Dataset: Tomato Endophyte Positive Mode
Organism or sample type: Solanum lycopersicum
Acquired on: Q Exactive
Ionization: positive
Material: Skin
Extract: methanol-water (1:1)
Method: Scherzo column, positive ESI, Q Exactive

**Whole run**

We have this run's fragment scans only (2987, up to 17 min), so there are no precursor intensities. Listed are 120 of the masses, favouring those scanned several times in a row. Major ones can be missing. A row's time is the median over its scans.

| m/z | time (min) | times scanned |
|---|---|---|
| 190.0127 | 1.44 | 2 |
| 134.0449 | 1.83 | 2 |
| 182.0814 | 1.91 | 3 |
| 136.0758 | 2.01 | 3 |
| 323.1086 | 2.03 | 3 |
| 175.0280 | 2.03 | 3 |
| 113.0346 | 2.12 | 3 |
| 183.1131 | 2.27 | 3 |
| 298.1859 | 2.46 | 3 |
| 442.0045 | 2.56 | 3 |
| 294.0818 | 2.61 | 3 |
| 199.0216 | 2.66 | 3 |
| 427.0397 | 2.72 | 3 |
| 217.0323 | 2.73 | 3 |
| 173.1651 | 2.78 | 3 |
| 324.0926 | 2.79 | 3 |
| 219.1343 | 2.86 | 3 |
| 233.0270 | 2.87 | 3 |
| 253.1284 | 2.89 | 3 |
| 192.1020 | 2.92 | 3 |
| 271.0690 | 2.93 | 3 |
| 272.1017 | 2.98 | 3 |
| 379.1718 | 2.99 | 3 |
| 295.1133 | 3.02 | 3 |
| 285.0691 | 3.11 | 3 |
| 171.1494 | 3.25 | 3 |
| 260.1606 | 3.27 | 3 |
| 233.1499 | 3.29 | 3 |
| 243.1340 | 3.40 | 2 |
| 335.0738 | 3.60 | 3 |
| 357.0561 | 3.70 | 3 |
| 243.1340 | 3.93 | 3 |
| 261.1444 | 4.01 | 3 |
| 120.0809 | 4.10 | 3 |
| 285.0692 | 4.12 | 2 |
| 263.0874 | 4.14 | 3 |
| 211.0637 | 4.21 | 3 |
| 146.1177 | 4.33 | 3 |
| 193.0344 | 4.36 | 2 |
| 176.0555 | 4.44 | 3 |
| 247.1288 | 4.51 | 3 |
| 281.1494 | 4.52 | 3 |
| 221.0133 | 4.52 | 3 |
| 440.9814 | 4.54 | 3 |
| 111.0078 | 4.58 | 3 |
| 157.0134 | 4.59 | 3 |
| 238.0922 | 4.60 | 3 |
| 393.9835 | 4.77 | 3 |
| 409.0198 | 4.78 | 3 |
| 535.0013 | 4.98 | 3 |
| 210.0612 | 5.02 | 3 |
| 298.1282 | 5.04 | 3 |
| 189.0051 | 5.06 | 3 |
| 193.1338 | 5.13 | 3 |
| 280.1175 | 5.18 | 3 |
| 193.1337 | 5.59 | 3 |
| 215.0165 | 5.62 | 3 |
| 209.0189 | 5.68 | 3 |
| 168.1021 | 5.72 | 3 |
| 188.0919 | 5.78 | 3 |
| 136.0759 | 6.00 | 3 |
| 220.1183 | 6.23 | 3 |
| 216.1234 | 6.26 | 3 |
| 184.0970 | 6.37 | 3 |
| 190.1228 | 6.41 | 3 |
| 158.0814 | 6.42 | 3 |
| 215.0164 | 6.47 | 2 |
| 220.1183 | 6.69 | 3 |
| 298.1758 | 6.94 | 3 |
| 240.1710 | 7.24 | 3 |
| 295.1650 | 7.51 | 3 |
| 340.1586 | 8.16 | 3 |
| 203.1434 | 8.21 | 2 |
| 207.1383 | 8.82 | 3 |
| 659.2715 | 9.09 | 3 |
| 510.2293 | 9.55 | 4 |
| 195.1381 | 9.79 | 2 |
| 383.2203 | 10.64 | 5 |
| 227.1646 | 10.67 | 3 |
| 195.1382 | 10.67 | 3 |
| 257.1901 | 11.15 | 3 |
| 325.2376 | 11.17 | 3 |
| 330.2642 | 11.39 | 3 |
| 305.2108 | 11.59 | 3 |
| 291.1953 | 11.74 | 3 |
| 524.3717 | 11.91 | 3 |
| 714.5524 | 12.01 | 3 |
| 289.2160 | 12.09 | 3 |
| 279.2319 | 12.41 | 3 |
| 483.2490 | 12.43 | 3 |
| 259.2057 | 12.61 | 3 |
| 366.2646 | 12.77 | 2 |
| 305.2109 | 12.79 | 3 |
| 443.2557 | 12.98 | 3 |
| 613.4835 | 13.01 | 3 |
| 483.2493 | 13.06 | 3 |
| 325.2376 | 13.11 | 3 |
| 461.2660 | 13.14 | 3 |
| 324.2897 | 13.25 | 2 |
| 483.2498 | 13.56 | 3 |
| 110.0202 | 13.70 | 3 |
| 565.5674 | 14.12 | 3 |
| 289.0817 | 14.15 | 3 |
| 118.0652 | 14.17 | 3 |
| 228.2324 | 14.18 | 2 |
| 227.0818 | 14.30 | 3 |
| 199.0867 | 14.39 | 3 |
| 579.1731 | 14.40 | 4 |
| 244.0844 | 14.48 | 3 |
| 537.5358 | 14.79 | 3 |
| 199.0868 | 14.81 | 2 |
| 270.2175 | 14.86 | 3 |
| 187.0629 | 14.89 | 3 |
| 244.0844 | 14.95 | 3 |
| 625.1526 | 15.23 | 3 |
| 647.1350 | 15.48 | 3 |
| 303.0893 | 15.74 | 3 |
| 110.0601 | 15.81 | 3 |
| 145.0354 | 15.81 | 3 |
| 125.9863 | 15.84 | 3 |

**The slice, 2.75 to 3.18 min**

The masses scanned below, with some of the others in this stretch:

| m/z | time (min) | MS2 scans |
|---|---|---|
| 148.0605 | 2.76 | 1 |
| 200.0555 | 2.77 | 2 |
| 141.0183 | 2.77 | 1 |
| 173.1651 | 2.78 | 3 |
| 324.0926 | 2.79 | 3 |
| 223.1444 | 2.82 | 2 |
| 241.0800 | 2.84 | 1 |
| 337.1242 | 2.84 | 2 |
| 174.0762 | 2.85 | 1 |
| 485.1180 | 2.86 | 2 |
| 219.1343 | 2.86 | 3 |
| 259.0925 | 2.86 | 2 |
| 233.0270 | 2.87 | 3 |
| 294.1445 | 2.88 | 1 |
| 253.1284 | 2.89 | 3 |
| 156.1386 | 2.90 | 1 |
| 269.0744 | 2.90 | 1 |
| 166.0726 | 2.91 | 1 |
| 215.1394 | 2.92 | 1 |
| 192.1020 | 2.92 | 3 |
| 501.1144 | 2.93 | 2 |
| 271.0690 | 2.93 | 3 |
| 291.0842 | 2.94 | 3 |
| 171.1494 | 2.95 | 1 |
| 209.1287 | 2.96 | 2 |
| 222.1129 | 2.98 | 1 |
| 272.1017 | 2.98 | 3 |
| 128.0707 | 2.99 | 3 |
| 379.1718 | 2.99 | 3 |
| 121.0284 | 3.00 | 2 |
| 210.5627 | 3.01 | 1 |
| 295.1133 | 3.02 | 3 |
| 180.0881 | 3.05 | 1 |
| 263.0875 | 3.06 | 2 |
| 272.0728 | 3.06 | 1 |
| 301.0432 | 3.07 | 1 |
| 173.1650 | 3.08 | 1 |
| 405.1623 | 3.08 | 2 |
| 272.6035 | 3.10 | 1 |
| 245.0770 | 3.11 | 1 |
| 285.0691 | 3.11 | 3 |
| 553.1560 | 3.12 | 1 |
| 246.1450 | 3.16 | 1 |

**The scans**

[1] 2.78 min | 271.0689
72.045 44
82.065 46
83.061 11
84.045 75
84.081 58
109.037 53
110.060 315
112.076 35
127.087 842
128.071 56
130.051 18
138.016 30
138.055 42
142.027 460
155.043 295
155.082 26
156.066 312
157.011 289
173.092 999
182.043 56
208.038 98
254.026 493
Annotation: Likely formula C7H15N2O7P ([M+H]+, ion C7H16N2O7P+). (p = 0.96). Class: Carboxylic acids and derivatives.
Peaks: m/z 72.045 C3H6NO+; m/z 82.065 C5H8N+; m/z 84.045 C4H6NO+; m/z 84.081 C5H10N+; m/z 110.060 C6H8NO+; m/z 127.087 C6H11N2O+; m/z 128.071 C6H10NO2+; m/z 138.055 C7H8NO2+; m/z 142.027 C2H9NO4P+; m/z 173.092 C7H13N2O3+; m/z 208.038 C6H11NO5P+
Ranked candidates for C7H15N2O7P [M+H]+: NC(CCC(=O)NCCOP(=O)(O)O)C(=O)O (in silico): 0.18; NC(=O)CCC(NCCOP(=O)(O)O)C(=O)O (in silico): 0.04; something else: 0.78

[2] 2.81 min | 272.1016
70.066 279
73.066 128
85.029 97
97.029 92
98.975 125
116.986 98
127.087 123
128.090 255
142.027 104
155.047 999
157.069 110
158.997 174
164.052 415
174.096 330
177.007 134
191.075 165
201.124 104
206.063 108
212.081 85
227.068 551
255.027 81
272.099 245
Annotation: Small ions: 127.087 C6H11N2O+, 97.029 C5H5O2+, 85.029 C4H5O2+. Formula: undetermined. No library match.

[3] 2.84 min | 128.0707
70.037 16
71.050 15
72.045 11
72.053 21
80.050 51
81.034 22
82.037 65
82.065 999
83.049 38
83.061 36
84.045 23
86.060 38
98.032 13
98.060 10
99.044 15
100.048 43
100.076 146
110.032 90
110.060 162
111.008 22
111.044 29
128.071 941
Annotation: Composition C6H10NO2+; not identified further. (p = 1.00).
Peaks: m/z 80.050 C5H6N+; m/z 82.065 C5H8N+; m/z 100.076 C5H10NO+; m/z 110.060 C6H8NO+; m/z 128.071 C6H10NO2+ (precursor)

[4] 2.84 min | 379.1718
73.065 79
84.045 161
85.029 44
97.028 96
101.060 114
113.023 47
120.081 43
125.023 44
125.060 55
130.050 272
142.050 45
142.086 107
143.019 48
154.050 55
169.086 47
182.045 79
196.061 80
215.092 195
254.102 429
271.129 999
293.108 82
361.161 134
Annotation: Losses from the precursor: H2O to 361.161. Candidate ion formulas, none certain: C15H27N2O9+, score 0.87. If right, neutral C15H26N2O9, [M+H]+. Assuming C15H27N2O9+: fragment formulas: 361.161 C15H25N2O8+, 271.129 C12H19N2O5+, 254.102 C12H16NO5+, 215.092 C10H15O5+, 196.061 C9H10NO4+, 182.045 C8H8NO4+, 169.086 C9H13O3+, 154.050 C7H8NO3+, 142.086 C7H12NO2+, 142.050 C6H8NO3+, 130.050 C5H8NO3+, 125.060 C7H9O2+, 125.023 C6H5O3+, 120.081 C8H10N+, 113.023 C5H5O3+, 101.060 C5H9O2+, 97.028 C5H5O2+, 85.029 C4H5O2+, 84.045 C4H6NO+, 73.065 C4H9O+. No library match.

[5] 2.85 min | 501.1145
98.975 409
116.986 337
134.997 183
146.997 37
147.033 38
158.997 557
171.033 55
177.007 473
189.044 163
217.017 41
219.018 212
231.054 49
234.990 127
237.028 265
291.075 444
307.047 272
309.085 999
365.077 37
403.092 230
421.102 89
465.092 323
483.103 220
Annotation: Likely metal adduct ion. (p = 0.53)

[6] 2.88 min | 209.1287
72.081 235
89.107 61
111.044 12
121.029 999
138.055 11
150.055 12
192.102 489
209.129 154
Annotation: Composition C11H17N2O2+; not identified further. (p = 1.00). Class: Benzene and substituted derivatives.
Peaks: m/z 72.081 C4H10N+; m/z 89.107 C4H13N2+; m/z 121.029 C7H5O2+; m/z 192.102 C11H14NO2+; m/z 209.129 C11H17N2O2+ (precursor)

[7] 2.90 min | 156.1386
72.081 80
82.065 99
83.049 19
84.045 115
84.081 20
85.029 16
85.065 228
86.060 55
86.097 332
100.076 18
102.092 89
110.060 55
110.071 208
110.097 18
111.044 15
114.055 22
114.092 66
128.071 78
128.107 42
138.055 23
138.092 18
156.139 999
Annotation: Tentative composition C9H18NO+. (p = 0.78).
Peaks: m/z 72.081 C4H10N+; m/z 82.065 C5H8N+; m/z 83.049 C5H7O+; m/z 84.045 C4H6NO+; m/z 84.081 C5H10N+; m/z 85.065 C5H9O+; m/z 86.060 C4H8NO+; m/z 86.097 C5H12N+; m/z 100.076 C5H10NO+; m/z 102.092 C5H12NO+; m/z 110.097 C7H12N+; m/z 114.092 C6H12NO+; m/z 128.107 C7H14NO+; m/z 156.139 C9H18NO+ (precursor)

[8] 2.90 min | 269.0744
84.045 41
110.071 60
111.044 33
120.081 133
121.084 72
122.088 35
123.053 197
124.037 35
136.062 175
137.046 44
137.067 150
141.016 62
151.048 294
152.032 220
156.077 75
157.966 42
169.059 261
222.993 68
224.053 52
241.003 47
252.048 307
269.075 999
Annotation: Losses from the precursor: NH3 to 252.048, CH3NO to 224.053. Candidate ion formulas, none certain: C9H14N2NaO6+, score 0.52. If right, neutral C9H14N2O6, [M+Na]+. Assuming C9H14N2NaO6+: peaks explained: 252.048 C9H11NNaO6+, 224.053 C8H11NNaO5+, 169.059 C5H10N2NaO3+, 152.032 C5H7NNaO3+, 151.048 C5H8N2NaO2+, 141.016 C4H6NaO4+, 124.037 C4H7NNaO2+, 123.053 C4H8N2NaO+, 120.081 C8H10N+, 111.044 C6H7O2+, 84.045 C4H6NO+. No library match.

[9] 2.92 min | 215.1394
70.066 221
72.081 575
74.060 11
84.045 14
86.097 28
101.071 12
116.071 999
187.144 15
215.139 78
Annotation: Likely Valylproline, CC(C)C(N)C(=O)N1CCCC1C(=O)O or a close isomer (C10H18N2O3, [M+H]+). (p = 0.77). Class: Carboxylic acids and derivatives.
Peaks: m/z 70.066 C4H8N+; m/z 72.081 C4H10N+; m/z 116.071 C5H10NO2+; m/z 215.139 C10H19N2O3+ (precursor)

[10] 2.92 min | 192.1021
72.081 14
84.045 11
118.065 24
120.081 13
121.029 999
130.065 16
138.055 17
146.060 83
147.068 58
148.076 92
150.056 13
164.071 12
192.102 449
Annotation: Composition C11H14NO2+; not identified further. (p = 0.99).
Peaks: m/z 121.029 C7H5O2+; m/z 146.060 C9H8NO+; m/z 148.076 C9H10NO+; m/z 192.102 C11H14NO2+ (precursor)

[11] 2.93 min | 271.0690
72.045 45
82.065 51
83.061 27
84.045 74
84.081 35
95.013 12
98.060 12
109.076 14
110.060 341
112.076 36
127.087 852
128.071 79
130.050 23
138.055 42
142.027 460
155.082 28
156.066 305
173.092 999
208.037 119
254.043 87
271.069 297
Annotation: Composition C7H16N2O7P+; not identified further. (p = 1.00). Class: Carboxylic acids and derivatives.
Peaks: m/z 72.045 C3H6NO+; m/z 82.065 C5H8N+; m/z 84.045 C4H6NO+; m/z 110.060 C6H8NO+; m/z 127.087 C6H11N2O+; m/z 128.071 C6H10NO2+; m/z 138.055 C7H8NO2+; m/z 142.027 C2H9NO4P+; m/z 173.092 C7H13N2O3+; m/z 208.037 C6H11NO5P+; m/z 254.043 C7H13NO7P+; m/z 271.069 C7H16N2O7P+ (precursor)

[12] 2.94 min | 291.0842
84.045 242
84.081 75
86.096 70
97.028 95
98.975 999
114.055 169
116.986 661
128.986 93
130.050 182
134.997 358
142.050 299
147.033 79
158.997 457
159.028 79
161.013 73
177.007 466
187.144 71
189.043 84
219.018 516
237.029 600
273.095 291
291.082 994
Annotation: Small ions: 142.050 C6H8NO3+, 130.050 C5H8NO3+, 114.055 C5H8NO2+, 97.028 C5H5O2+, 86.096 C5H12N+, 84.081 C5H10N+, 84.045 C4H6NO+. Often a marker: 84.045 (glutamate or glutamine fragment); isomers are possible. Formula: undetermined. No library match.

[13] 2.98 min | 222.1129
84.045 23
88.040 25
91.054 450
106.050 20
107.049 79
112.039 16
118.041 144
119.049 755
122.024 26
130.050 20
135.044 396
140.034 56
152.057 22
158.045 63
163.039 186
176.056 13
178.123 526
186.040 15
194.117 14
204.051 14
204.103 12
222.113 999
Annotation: Composition C12H16NO3+; not identified further. (p = 1.00).
Peaks: m/z 91.054 C7H7+; m/z 107.049 C7H7O+; m/z 118.041 C8H6O+•; m/z 119.049 C8H7O+; m/z 135.044 C8H7O2+; m/z 140.034 C6H6NO3+; m/z 163.039 C9H7O3+; m/z 178.123 C11H16NO+; m/z 222.113 C12H16NO3+ (precursor)

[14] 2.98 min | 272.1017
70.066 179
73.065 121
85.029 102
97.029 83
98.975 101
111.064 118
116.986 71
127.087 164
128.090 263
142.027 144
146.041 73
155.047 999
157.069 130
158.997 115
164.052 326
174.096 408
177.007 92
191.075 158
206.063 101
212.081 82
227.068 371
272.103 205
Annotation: Small ions: 127.087 C6H11N2O+, 97.029 C5H5O2+, 85.029 C4H5O2+, 73.065 C4H9O+, 70.066 C4H8N+. Often a marker: 70.066 (proline immonium); isomers are possible. Formula: undetermined. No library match.

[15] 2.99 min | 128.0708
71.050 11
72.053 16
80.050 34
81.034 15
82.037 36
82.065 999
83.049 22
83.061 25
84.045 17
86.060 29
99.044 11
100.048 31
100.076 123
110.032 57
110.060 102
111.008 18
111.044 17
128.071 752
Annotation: Composition C6H10NO2+; not identified further. (p = 1.00).
Peaks: m/z 82.065 C5H8N+; m/z 100.076 C5H10NO+; m/z 110.060 C6H8NO+; m/z 128.071 C6H10NO2+ (precursor)

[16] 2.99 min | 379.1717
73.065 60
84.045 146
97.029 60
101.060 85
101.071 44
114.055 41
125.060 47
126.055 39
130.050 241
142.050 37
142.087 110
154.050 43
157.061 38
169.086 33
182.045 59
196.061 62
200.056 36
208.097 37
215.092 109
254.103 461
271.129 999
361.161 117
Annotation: Losses from the precursor: H2O to 361.161. Candidate ion formulas, none certain: C15H27N2O9+, score 0.88. If right, neutral C15H26N2O9, [M+H]+. Assuming C15H27N2O9+: assigned product ions: 361.161 C15H25N2O8+, 271.129 C12H19N2O5+, 254.103 C12H16NO5+, 215.092 C10H15O5+, 196.061 C9H10NO4+, 182.045 C8H8NO4+, 154.050 C7H8NO3+, 142.087 C7H12NO2+, 130.050 C5H8NO3+, 125.060 C7H9O2+, 114.055 C5H8NO2+, 101.071 C4H9N2O+, 101.060 C5H9O2+, 97.029 C5H5O2+, 84.045 C4H6NO+, 73.065 C4H9O+. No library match.

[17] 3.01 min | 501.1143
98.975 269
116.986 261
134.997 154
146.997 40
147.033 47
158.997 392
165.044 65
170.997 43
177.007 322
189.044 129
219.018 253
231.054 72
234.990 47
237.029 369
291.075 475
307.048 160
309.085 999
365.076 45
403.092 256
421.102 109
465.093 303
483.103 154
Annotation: Likely metal adduct ion. (p = 0.53)

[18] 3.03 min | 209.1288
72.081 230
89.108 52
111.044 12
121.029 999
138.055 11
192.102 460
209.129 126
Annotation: Composition C11H17N2O2+; not identified further. (p = 1.00). Class: Benzene and substituted derivatives.
Peaks: m/z 72.081 C4H10N+; m/z 89.108 C4H13N2+; m/z 121.029 C7H5O2+; m/z 192.102 C11H14NO2+; m/z 209.129 C11H17N2O2+ (precursor)

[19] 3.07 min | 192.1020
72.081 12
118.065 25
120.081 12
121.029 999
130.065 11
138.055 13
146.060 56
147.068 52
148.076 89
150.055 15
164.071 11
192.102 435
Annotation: Composition C11H14NO2+; not identified further. (p = 0.99).
Peaks: m/z 121.029 C7H5O2+; m/z 146.060 C9H8NO+; m/z 148.076 C9H10NO+; m/z 192.102 C11H14NO2+ (precursor)

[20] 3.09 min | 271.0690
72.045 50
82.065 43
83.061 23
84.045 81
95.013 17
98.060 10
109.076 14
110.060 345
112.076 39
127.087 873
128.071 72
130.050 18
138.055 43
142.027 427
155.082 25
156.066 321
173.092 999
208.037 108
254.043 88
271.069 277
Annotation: Composition C7H16N2O7P+; not identified further. (p = 1.00). Class: Carboxylic acids and derivatives.
Peaks: m/z 72.045 C3H6NO+; m/z 82.065 C5H8N+; m/z 84.045 C4H6NO+; m/z 110.060 C6H8NO+; m/z 127.087 C6H11N2O+; m/z 128.071 C6H10NO2+; m/z 138.055 C7H8NO2+; m/z 142.027 C2H9NO4P+; m/z 173.092 C7H13N2O3+; m/z 208.037 C6H11NO5P+; m/z 254.043 C7H13NO7P+; m/z 271.069 C7H16N2O7P+ (precursor)

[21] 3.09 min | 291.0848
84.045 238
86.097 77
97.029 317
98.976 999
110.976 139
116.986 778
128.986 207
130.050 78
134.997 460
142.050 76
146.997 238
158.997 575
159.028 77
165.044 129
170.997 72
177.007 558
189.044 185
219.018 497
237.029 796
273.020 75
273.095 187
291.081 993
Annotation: Small ions: 142.050 C6H8NO3+, 130.050 C5H8NO3+, 97.029 C5H5O2+, 86.097 C5H12N+, 84.045 C4H6NO+. Often a marker: 84.045 (glutamate or glutamine fragment); isomers are possible. Formula: undetermined. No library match.

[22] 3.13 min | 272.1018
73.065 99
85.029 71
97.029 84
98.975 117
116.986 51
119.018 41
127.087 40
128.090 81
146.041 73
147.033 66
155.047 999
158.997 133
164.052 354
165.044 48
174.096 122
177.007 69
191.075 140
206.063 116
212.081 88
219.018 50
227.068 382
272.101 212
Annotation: Small ions: 97.029 C5H5O2+, 85.029 C4H5O2+, 73.065 C4H9O+. Formula: undetermined. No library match.

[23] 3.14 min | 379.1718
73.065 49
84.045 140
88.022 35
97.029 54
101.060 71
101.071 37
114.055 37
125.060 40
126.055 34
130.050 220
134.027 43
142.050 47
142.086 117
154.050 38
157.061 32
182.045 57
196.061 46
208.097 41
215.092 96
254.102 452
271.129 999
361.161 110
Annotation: Tentative composition C15H27N2O9+. A better scan would help confirm this. (p = 0.53).
Peaks: m/z 73.065 C4H9O+; m/z 84.045 C4H6NO+; m/z 97.029 C5H5O2+; m/z 101.060 C5H9O2+; m/z 130.050 C5H8NO3+; m/z 142.050 C6H8NO3+; m/z 142.086 C7H12NO2+; m/z 182.045 C8H8NO4+; m/z 196.061 C9H10NO4+; m/z 208.097 C11H14NO3+; m/z 215.092 C10H15O5+; m/z 254.102 C12H16NO5+; m/z 271.129 C12H19N2O5+; m/z 361.161 C15H25N2O8+

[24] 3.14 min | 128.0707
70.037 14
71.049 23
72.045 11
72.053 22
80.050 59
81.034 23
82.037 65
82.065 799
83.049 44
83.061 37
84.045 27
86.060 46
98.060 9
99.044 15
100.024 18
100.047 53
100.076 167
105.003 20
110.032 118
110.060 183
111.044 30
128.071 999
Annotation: Composition C6H10NO2+; not identified further. (p = 1.00).
Peaks: m/z 80.050 C5H6N+; m/z 82.065 C5H8N+; m/z 83.049 C5H7O+; m/z 86.060 C4H8NO+; m/z 100.076 C5H10NO+; m/z 110.060 C6H8NO+; m/z 128.071 C6H10NO2+ (precursor)

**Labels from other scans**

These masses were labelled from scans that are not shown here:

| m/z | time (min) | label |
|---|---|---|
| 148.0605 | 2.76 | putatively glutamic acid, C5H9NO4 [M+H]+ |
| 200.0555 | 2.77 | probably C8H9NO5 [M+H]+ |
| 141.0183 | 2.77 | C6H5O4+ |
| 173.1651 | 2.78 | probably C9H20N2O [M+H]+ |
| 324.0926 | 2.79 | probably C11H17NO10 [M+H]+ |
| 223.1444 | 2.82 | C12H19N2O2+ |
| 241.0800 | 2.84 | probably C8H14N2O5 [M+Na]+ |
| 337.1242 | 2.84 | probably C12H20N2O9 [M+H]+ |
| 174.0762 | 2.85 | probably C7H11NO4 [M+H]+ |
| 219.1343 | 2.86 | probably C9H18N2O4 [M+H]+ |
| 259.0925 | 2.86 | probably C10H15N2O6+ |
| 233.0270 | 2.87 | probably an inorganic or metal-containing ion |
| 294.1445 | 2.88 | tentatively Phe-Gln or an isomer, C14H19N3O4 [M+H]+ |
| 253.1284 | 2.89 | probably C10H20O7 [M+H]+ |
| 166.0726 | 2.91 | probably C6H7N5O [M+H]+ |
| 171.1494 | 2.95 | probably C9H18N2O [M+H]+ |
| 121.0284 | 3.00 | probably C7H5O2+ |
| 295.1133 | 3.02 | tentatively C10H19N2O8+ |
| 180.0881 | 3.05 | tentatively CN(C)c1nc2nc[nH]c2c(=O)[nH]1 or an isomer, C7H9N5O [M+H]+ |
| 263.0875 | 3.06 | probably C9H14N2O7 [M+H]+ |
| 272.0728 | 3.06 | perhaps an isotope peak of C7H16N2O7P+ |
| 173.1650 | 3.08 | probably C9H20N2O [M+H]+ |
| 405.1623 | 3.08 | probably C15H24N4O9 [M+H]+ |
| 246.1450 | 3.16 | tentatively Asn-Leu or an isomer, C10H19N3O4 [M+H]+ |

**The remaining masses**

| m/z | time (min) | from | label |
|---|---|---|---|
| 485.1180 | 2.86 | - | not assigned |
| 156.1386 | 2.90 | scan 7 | tentatively C9H18NO+ |
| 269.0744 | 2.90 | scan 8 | not assigned |
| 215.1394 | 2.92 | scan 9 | likely Valylproline or an isomer, C10H18N2O3 [M+H]+ |
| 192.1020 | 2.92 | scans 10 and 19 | C11H14NO2+ |
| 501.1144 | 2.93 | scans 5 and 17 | probably a metal adduct ion |
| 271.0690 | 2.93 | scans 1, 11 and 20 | probably C7H15N2O7P [M+H]+ |
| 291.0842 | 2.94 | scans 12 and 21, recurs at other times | not assigned (perhaps background, or a peak's tail) |
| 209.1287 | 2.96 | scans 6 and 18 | C11H17N2O2+ |
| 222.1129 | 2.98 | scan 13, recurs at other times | C12H16NO3+ (perhaps background, or a peak's tail) |
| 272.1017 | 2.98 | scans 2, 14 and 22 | not assigned |
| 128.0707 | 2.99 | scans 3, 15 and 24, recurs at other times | C6H10NO2+ (perhaps background, or a peak's tail) |
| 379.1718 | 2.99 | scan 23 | tentatively C15H27N2O9+ |
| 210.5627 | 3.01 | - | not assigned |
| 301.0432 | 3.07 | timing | probably [M+K]+ of the molecule that gives 263.0875 (C9H14N2O7) |
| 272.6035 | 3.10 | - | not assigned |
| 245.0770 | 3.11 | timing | probably [M+H-H2O]+ of the molecule that gives 263.0875 (C9H14N2O7) |
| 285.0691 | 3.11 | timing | probably [M+Na]+ of the molecule that gives 263.0875 (C9H14N2O7) |
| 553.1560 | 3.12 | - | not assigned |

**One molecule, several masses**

- At 3.06 min, 4 masses probably come from one molecule, C9H14N2O7: 263.0875 [M+H]+, 285.0691 [M+Na]+, 301.0432 [M+K]+ and 245.0770 [M+H-H2O]+.